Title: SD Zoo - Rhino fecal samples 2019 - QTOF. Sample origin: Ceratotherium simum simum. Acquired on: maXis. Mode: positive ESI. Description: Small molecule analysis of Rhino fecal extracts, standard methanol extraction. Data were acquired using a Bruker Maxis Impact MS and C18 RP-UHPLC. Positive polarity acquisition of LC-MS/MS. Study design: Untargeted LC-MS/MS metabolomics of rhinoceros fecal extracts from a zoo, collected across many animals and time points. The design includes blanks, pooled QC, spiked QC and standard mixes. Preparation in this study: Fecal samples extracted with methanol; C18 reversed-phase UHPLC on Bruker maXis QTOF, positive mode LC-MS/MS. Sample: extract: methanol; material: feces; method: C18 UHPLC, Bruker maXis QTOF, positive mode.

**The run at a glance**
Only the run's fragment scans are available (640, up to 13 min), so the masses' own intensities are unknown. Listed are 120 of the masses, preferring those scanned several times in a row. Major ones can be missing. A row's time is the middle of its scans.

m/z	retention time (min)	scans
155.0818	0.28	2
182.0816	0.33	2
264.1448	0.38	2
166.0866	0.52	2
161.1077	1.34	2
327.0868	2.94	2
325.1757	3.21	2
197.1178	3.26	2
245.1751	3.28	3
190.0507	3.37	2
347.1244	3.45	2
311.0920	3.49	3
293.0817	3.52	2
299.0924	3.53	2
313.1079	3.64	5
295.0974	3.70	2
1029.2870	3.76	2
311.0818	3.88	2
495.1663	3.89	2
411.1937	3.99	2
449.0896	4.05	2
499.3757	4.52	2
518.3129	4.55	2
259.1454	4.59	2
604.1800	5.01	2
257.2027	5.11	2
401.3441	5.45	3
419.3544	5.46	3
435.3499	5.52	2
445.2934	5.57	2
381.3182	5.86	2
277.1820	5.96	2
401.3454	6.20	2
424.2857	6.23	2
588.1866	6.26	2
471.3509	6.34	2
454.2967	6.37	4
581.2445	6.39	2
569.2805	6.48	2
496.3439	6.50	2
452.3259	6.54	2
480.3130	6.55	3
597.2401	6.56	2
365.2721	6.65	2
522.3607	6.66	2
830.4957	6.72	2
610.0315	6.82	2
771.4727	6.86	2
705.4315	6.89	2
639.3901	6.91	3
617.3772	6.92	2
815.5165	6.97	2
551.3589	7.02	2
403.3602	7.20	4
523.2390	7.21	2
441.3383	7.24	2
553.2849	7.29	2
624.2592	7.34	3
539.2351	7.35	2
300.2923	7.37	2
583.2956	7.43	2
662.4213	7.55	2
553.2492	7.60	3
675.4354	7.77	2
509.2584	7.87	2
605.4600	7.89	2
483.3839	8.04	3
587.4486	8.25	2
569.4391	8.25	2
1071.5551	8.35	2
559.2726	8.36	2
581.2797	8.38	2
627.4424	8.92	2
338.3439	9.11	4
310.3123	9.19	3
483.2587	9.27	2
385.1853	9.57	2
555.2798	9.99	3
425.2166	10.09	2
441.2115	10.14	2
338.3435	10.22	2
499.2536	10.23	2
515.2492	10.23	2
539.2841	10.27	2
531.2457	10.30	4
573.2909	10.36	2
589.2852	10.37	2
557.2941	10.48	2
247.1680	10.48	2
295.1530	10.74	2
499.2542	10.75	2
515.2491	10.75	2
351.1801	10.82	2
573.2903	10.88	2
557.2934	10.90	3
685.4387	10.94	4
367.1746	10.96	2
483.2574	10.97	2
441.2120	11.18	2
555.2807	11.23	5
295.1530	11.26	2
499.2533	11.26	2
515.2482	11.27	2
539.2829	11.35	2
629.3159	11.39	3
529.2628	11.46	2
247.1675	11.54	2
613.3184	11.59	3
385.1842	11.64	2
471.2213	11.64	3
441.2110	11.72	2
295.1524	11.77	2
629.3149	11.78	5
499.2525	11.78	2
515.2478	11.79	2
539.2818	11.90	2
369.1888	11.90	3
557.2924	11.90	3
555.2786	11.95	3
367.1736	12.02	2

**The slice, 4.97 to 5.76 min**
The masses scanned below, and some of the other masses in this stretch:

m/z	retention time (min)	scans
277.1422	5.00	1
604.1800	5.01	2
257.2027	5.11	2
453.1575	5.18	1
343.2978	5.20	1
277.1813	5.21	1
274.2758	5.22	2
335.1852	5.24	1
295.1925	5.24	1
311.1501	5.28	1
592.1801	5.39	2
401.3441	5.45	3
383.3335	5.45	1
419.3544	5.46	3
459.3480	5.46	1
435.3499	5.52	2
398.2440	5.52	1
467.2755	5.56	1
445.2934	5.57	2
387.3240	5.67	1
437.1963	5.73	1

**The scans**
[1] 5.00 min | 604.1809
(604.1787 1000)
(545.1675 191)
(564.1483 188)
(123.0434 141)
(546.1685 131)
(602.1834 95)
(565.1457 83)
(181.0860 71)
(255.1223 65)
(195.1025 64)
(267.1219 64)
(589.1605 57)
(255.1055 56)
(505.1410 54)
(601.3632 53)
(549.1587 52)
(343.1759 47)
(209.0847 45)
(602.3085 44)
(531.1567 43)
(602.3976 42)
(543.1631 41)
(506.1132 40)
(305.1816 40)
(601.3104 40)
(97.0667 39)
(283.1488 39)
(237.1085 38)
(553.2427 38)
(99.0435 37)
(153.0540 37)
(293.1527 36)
Tentative composition C29H24F6N5O3+. This scan alone may not settle the call. Estimated probability 0.66.
Possible structures for C29H23F6N5O3 [M+H]+ (probability): 20% Atogepant, CC1C(c2c(F)ccc(F)c2F)CC(NC(=O)c2cnc3c(c2)CC2(C3)C(=O)Nc3ncccc32)C(=O)N1CC(F)(F)F; 80% other
Fragment ions: 97.0667 C6H9O+; 505.1410 C26H19F6N2O2+; 531.1567 C28H21F6N2O2+; 543.1631 C28H21F6N4O+; 546.1685 C28H22F6N3O2+; 549.1587 C28H23F6N2O3+; 564.1483 C26H20F6N5O3+; 604.1787 C29H24F6N5O3+ precursor

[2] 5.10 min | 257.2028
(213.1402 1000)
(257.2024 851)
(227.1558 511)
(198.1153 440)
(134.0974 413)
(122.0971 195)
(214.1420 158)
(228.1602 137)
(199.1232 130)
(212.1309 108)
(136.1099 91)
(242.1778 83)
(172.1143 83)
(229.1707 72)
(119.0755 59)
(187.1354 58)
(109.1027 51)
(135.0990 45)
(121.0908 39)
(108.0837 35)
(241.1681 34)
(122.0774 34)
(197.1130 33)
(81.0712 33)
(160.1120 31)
[M+H]+ of C17H24N2; a weak lead is CCC1=C(C)C(=Cc2[nH]c(C)c(CC)c2C)N=C1C or something close to it. Estimated probability 0.52.
Possible structures for C17H24N2 [M+H]+ (probability): 31% CCC1=C(C)C(=Cc2[nH]c(C)c(CC)c2C)N=C1C; 14% CCC1=C(C)C(C)=NC1=Cc1[nH]c(C)c(CC)c1C; 6% CCC1=C(CC)C(=Cc2[nH]cc(CC)c2CC)N=C1; 4% CCC1=C(C)C(C)=NC1=Cc1[nH]c(C)c(C)c1CC; 45% other
Fragment ions: 109.1027 C8H13+; 122.0971 C8H12N+; 134.0974 C9H12N+; 172.1143 C12H14N+; 199.1232 C13H15N2+; 213.1402 C14H17N2+; 227.1558 C15H19N2+; 229.1707 C15H21N2+; 257.2024 C17H25N2+ precursor

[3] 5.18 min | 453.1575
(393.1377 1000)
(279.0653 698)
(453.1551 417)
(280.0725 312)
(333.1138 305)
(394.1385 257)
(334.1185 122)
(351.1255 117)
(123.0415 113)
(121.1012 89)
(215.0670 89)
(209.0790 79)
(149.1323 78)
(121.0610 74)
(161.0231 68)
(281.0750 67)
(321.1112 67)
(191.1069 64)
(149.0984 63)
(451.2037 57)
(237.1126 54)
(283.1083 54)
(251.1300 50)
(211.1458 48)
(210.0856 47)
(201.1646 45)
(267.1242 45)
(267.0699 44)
Ion C25H25O8+, likely [M+H]+ of C25H24O8; structure open. Estimated probability 0.70. Class: Flavonoids.
Fragment ions: 121.1012 C9H13+; 149.0984 C10H13O+; 149.1323 C11H17+; 161.0231 C9H5O3+; 191.1069 C12H15O2+; 251.1300 C14H19O4+; 267.0699 C16H11O4+; 267.1242 C14H19O5+; 279.0653 C17H11O4+; 321.1112 C20H17O4+; 333.1138 C21H17O4+; 351.1255 C21H19O5+; 393.1377 C23H21O6+; 453.1551 C25H25O8+ precursor

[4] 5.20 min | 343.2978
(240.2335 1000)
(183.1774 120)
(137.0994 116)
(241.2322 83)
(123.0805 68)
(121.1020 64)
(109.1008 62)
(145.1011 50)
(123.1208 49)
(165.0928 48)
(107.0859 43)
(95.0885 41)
Composition C19H39N2O3+; not identified further. Estimated probability 1.00. Class: Carboxylic acids and derivatives.
Fragment ions: 107.0859 C8H11+; 109.1008 C8H13+; 121.1020 C9H13+; 123.0805 C8H11O+; 145.1011 C11H13+; 165.0928 C10H13O2+; 183.1774 C12H23O+; 240.2335 C15H30NO+

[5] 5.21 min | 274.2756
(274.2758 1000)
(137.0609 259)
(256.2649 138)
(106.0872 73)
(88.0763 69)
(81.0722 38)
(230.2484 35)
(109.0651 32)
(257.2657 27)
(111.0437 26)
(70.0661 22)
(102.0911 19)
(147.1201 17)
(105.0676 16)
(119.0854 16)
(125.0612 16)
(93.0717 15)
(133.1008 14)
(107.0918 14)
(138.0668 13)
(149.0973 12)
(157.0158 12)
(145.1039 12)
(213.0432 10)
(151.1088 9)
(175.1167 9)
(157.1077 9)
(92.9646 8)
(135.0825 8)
Composition C16H36NO2+; not identified further. Estimated probability 1.00.
Fragment ions: 81.0722 C6H9+; 93.0717 C7H9+; 230.2484 C14H32NO+; 256.2649 C16H34NO+; 274.2758 C16H36NO2+ precursor

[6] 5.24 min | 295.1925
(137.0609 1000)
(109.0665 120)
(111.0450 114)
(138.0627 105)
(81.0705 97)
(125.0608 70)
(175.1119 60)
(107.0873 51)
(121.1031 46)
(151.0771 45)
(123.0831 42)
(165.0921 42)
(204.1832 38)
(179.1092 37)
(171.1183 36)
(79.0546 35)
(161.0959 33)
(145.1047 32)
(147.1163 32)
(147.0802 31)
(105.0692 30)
Ion C17H27O4+, likely [M+H]+ of C17H26O4; structure open. Estimated probability 0.90.
Fragment ions: 81.0705 C6H9+; 107.0873 C8H11+; 109.0665 C7H9O+; 111.0450 C6H7O2+; 121.1031 C9H13+; 125.0608 C7H9O2+; 151.0771 C9H11O2+; 165.0921 C10H13O2+; 175.1119 C12H15O+

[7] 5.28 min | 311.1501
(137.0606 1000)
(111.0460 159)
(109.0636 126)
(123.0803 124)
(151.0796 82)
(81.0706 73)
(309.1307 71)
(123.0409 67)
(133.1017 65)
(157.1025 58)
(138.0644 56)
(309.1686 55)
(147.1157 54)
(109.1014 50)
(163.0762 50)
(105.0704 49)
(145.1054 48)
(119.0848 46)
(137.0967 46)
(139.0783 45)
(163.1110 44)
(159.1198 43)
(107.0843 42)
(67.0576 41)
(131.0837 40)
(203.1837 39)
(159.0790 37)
Tentative composition C14H24NaO6+. This scan alone may not settle the call. Estimated probability 0.70.
Fragment ions: 81.0706 C6H9+; 105.0704 C8H9+; 109.0636 C5H10NaO+; 109.1014 C8H13+; 111.0460 C6H7O2+; 133.1017 C10H13+; 137.0967 C9H13O+; 157.1025 C12H13+; 163.0762 C10H11O2+; 163.1110 C9H16NaO+

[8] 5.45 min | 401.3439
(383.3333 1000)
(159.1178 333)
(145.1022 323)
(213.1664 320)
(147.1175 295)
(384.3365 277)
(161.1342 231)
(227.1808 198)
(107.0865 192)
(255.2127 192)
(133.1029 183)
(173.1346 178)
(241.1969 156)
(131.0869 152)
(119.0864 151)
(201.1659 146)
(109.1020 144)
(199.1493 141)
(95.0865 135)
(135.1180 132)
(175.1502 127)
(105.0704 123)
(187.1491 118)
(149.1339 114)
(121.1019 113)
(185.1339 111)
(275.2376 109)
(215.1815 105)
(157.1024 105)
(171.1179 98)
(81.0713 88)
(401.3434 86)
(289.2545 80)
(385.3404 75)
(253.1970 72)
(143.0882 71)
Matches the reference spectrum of 5beta-Cholestane-3alpha,7alpha,12alpha,26-tetrol. Formula C27H48O4, ion [M+H-2H2O]+, structure CC(CO)CCCC(C)C1CCC2C3C(O)CC4CC(O)CCC4(C)C3CC(O)C12C. Isomers are not excluded. Belongs to Lipids and lipid-like molecules > Steroids and steroid derivatives.
Fragment ions: 95.0865 C7H11+; 105.0704 C8H9+; 107.0865 C8H11+; 109.1020 C8H13+; 119.0864 C9H11+; 121.1019 C9H13+; 131.0869 C10H11+; 133.1029 C10H13+; 135.1180 C10H15+; 143.0882 C11H11+; 145.1022 C11H13+; 147.1175 C11H15+; 149.1339 C11H17+; 157.1024 C12H13+; 159.1178 C12H15+; 161.1342 C12H17+; 171.1179 C13H15+; 173.1346 C13H17+; 175.1502 C13H19+; 185.1339 C14H17+; 187.1491 C14H19+; 199.1493 C15H19+; 201.1659 C15H21+; 213.1664 C16H21+; 215.1815 C16H23+; 227.1808 C17H23+; 241.1969 C18H25+; 255.2127 C19H27+; 275.2376 C19H31O+; 289.2545 C20H33O+; 383.3333 C27H43O+; 401.3434 C27H45O2+ precursor

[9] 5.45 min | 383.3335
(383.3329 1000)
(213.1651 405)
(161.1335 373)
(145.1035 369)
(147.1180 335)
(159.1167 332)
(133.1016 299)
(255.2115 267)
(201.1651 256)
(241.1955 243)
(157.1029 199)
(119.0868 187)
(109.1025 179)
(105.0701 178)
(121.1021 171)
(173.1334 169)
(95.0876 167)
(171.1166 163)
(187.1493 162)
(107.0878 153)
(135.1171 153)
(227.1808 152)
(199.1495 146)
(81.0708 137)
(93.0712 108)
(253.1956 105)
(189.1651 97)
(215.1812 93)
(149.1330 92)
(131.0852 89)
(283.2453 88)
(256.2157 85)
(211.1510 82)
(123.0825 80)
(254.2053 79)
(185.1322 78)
Composition C27H43O+; not identified further. Estimated probability 1.00. Class: Steroids and steroid derivatives.
Fragment ions: 81.0708 C6H9+; 93.0712 C7H9+; 95.0876 C7H11+; 105.0701 C8H9+; 107.0878 C8H11+; 109.1025 C8H13+; 119.0868 C9H11+; 121.1021 C9H13+; 123.0825 C8H11O+; 131.0852 C10H11+; 133.1016 C10H13+; 135.1171 C10H15+; 145.1035 C11H13+; 147.1180 C11H15+; 149.1330 C11H17+; 157.1029 C12H13+; 159.1167 C12H15+; 161.1335 C12H17+; 171.1166 C13H15+; 173.1334 C13H17+; 185.1322 C14H17+; 187.1493 C14H19+; 189.1651 C14H21+; 199.1495 C15H19+; 201.1651 C15H21+; 211.1510 C16H19+; 213.1651 C16H21+; 215.1812 C16H23+; 227.1808 C17H23+; 241.1955 C18H25+; 253.1956 C19H25+; 255.2115 C19H27+; 283.2453 C21H31+; 383.3329 C27H43O+ precursor

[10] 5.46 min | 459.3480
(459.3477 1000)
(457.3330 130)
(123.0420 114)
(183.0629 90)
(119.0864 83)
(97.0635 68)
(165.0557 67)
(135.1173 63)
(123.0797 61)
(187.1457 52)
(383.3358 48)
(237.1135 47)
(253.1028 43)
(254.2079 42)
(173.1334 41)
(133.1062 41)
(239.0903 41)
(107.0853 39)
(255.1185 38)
Tentative composition C29H47O4+. This scan alone may not settle the call.

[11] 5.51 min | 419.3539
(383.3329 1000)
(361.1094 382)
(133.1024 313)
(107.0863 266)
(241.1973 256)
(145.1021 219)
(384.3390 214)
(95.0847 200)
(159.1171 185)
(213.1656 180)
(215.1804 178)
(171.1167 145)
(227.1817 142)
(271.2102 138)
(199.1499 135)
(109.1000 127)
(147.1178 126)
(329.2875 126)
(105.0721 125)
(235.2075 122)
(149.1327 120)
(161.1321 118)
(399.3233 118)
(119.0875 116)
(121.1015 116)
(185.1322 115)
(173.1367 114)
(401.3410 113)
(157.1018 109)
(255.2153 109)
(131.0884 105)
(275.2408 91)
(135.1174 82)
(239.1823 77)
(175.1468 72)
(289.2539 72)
Appears at about the same time as scan 8, and the two masses fit one molecule, C27H48O4, as [M+H-2H2O]+ there and [M+H-H2O]+ here. The ion is then C27H47O3+.
Possible structures (probability): 25% cholest-5-ene-3beta,7alpha,26-triol, CC(CO)CCCC(C)C1CCC2C3C(O)C=C4CC(O)CCC4(C)C3CCC12C as [M+H]+; 12% 5beta-cholestane-3alpha,7alpha,12alpha,26-tetrol, CC(CO)CCCC(C)C1CCC2C3C(O)CC4CC(O)CCC4(C)C3CC(O)C12C as [M+H-H2O]+; 5% CC(CO)CCCC(C)C1CC(O)C2=C3CCC4CC(O)CCC4(C)C3CCC21C as [M+H]+; 5% 16alpha,27-dihydroxycholesterol, CC(CO)CCCC(C)C1C(O)CC2C3CC=C4CC(O)CCC4(C)C3CCC21C as [M+H]+; 53% other
Fragment ions: 95.0847 C7H11+; 105.0721 C8H9+; 107.0863 C8H11+; 119.0875 C9H11+; 121.1015 C9H13+; 133.1024 C10H13+; 135.1174 C10H15+; 145.1021 C11H13+; 147.1178 C11H15+; 149.1327 C11H17+; 157.1018 C12H13+; 159.1171 C12H15+; 161.1321 C12H17+; 171.1167 C13H15+; 185.1322 C14H17+; 199.1499 C15H19+; 213.1656 C16H21+; 215.1804 C16H23+; 227.1817 C17H23+; 235.2075 C16H27O+; 275.2408 C19H31O+; 289.2539 C20H33O+; 329.2875 C23H37O+; 383.3329 C27H43O+; 401.3410 C27H45O2+

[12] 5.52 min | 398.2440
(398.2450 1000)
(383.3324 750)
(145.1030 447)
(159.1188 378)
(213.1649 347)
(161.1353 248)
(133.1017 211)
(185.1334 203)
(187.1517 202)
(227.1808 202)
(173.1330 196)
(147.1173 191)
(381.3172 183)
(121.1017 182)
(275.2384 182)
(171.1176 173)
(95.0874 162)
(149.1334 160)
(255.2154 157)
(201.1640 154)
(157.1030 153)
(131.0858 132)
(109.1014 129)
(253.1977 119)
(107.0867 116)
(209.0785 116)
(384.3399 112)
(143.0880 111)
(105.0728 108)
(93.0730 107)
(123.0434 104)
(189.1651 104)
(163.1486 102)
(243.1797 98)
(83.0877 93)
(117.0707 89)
Tentative composition C21H33N3NaO3+. This ion alone may not settle the call. Estimated probability 0.82.
Fragment ions: 83.0877 C6H11+; 95.0874 C7H11+; 107.0867 C8H11+; 109.1014 C8H13+; 117.0707 C9H9+; 121.1017 C9H13+; 133.1017 C10H13+; 143.0880 C11H11+; 145.1030 C11H13+; 147.1173 C11H15+; 149.1334 C11H17+; 157.1030 C12H13+; 159.1188 C12H15+; 161.1353 C12H17+; 171.1176 C13H15+; 189.1651 C14H21+; 253.1977 C19H25+; 398.2450 C21H33N3NaO3+ precursor

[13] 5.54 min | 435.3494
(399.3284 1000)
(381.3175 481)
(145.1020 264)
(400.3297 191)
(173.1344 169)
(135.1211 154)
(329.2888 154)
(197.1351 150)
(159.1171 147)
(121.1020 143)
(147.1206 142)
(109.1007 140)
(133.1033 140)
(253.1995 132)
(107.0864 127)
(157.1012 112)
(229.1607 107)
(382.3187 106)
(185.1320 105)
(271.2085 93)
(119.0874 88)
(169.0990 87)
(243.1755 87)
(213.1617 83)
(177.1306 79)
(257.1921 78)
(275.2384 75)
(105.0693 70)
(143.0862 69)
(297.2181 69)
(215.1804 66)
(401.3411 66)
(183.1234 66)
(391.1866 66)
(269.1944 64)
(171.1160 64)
Composition C27H47O4+; not identified further. Estimated probability 0.99. Class: Steroids and steroid derivatives.
Possible structures for C27H46O4 [M+H]+ (probability): 19% 7alpha,12alpha,26-trihydroxy-5beta-cholestan-3-one, CC(CO)CCCC(C)C1CCC2C3C(O)CC4CC(=O)CCC4(C)C3CC(O)C12C; 3% 7alpha,12alpha,24-trihydroxy-5beta-cholestan-3-one, CC(C)C(O)CCC(C)C1CCC2C3C(O)CC4CC(=O)CCC4(C)C3CC(O)C12C; 78% other
Fragment ions: 105.0693 C8H9+; 107.0864 C8H11+; 109.1007 C8H13+; 119.0874 C9H11+; 121.1020 C9H13+; 133.1033 C10H13+; 143.0862 C11H11+; 145.1020 C11H13+; 157.1012 C12H13+; 159.1171 C12H15+; 173.1344 C13H17+; 177.1306 C12H17O+; 185.1320 C14H17+; 197.1351 C15H17+; 215.1804 C16H23+; 229.1607 C16H21O+; 275.2384 C19H31O+; 329.2888 C23H37O+; 381.3175 C27H41O+; 399.3284 C27H43O2+

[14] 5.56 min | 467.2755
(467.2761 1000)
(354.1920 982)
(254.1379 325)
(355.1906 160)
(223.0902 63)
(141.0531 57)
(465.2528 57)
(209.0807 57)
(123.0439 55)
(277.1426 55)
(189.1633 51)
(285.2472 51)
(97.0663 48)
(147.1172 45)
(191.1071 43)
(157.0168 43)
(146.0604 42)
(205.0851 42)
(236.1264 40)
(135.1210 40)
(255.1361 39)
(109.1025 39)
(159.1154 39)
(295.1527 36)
Ion C22H40N2NaO7+, likely [M+Na]+ of C22H40N2O7; structure open. Estimated probability 0.91. Class: Peptidomimetics.
Fragment ions: 97.0663 C6H9O+; 223.0902 C14H11N2O+; 236.1264 C11H19NNaO3+; 467.2761 C22H40N2NaO7+ precursor

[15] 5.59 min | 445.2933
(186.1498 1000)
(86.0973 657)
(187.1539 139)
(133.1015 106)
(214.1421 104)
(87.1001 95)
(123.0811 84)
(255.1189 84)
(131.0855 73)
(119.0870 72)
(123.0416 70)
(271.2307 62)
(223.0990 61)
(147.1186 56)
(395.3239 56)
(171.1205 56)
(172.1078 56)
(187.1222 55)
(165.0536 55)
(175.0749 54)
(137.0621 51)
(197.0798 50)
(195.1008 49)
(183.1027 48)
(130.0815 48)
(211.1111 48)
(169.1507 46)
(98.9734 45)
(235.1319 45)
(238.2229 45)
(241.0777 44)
Elutes with scan 14, and together they fit one molecule, C22H40N2O7, as [M+Na]+ there and [M+H]+ here. That would make the ion C22H41N2O7+.
Fragment ions: 86.0973 C5H12N+; 119.0870 C9H11+; 123.0811 C8H11O+; 131.0855 C10H11+; 133.1015 C10H13+; 147.1186 C11H15+; 175.0749 C11H11O2+; 183.1027 C10H15O3+; 186.1498 C10H20NO2+; 223.0990 C12H15O4+; 255.1189 C8H19N2O7+

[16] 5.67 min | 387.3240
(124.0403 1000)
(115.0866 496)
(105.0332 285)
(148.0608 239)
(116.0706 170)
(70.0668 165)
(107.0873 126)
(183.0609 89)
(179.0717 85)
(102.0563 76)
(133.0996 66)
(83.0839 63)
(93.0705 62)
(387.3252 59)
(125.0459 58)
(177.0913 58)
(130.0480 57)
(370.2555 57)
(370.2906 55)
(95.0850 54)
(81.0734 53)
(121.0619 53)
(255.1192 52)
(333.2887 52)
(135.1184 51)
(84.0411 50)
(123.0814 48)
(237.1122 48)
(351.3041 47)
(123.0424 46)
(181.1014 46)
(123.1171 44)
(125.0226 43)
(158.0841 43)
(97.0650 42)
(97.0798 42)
Tentative composition C21H43N2O4+. Estimated probability 0.54.
Fragment ions: 70.0668 C4H8N+; 93.0705 C7H9+; 95.0850 C7H11+; 97.0650 C6H9O+; 102.0563 C4H8NO2+; 105.0332 C7H5O+; 107.0873 C8H11+; 115.0866 C5H11N2O+; 116.0706 C5H10NO2+; 121.0619 C3H9N2O3+; 123.0814 C8H11O+; 123.1171 C9H15+; 124.0403 C6H6NO2+; 125.0226 C6H5O3+; 133.0996 C5H13N2O2+; 135.1184 C10H15+; 148.0608 C5H10NO4+; 177.0913 C11H13O2+; 179.0717 C10H11O3+; 181.1014 C14H13+; 351.3041 C21H39N2O2+; 387.3252 C21H43N2O4+ precursor

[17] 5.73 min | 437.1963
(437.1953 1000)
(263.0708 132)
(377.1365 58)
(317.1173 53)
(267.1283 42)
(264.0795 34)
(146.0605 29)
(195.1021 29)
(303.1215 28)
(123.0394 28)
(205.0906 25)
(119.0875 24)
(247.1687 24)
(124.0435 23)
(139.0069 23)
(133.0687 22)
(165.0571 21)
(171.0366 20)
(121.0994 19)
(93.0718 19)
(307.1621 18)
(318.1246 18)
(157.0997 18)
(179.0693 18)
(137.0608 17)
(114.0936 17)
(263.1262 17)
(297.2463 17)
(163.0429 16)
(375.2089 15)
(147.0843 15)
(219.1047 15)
Tentatively Eplerenone, COC(=O)C1CC2=CC(=O)CCC2(C)C23OC2CC2(C)C(CCC24CCC(=O)O4)C13 (C24H30O6, [M+Na]+). Estimated probability 0.60. Class: Steroids and steroid derivatives. This scan alone may not settle the call.
Possible structures for C24H30O6 [M+Na]+ (probability): 60% Eplerenone, COC(=O)C1CC2=CC(=O)CCC2(C)C23OC2CC2(C)C(CCC24CCC(=O)O4)C13; 4% COC(=O)C1CC2=CC(=O)CCC2(C)C23OC2CC2(C)C(CCC24CC(=O)CO4)C13; 36% other
Fragment ions: 93.0718 C7H9+; 119.0875 C9H11+; 165.0571 C9H9O3+; 179.0693 C8H12NaO3+; 219.1047 C13H15O3+; 263.0708 C15H12NaO3+; 263.1262 C13H20NaO4+; 377.1365 C21H22NaO5+; 437.1953 C24H30NaO6+ precursor

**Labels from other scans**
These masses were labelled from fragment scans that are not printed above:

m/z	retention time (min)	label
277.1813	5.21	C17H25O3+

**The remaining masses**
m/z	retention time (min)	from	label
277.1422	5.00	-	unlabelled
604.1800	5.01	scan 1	tentatively C29H24F6N5O3+
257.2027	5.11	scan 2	tentatively CCC1=C(C)C(=Cc2[nH]c(C)c(CC)c2C)N=C1C or an isomer, C17H24N2 [M+H]+
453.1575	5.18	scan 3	probably C25H24O8 [M+H]+
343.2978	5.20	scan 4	C19H39N2O3+
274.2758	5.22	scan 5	C16H36NO2+
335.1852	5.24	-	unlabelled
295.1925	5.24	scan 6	probably C17H26O4 [M+H]+
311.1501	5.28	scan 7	tentatively C14H24NaO6+
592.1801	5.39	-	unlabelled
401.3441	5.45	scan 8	putatively 5beta-Cholestane-3alpha,7alpha,12alpha,26-tetrol, C27H48O4 [M+H-2H2O]+
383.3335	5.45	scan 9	C27H43O+
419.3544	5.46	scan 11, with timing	probably [M+H-H2O]+ of the molecule that gives 401.3441 (C27H48O4)
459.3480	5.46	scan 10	tentatively C29H47O4+
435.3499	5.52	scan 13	C27H47O4+
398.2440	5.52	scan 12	tentatively C21H33N3NaO3+
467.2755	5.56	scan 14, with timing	probably [M+Na]+ of the molecule that gives 445.2934 (C22H40N2O7)
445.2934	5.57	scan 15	probably C22H40N2O7 [M+H]+
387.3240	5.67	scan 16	tentatively C21H43N2O4+
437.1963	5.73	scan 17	tentatively Eplerenone, C24H30O6 [M+Na]+

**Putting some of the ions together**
- At 5.45 min, 2 masses probably come from one molecule, putatively 5beta-Cholestane-3alpha,7alpha,12alpha,26-tetrol (C27H48O4): 401.3441 [M+H-2H2O]+ and 419.3544 [M+H-H2O]+.
- At 5.57 min, 2 masses probably come from one molecule, C22H40N2O7: 445.2934 [M+H]+ and 467.2755 [M+Na]+.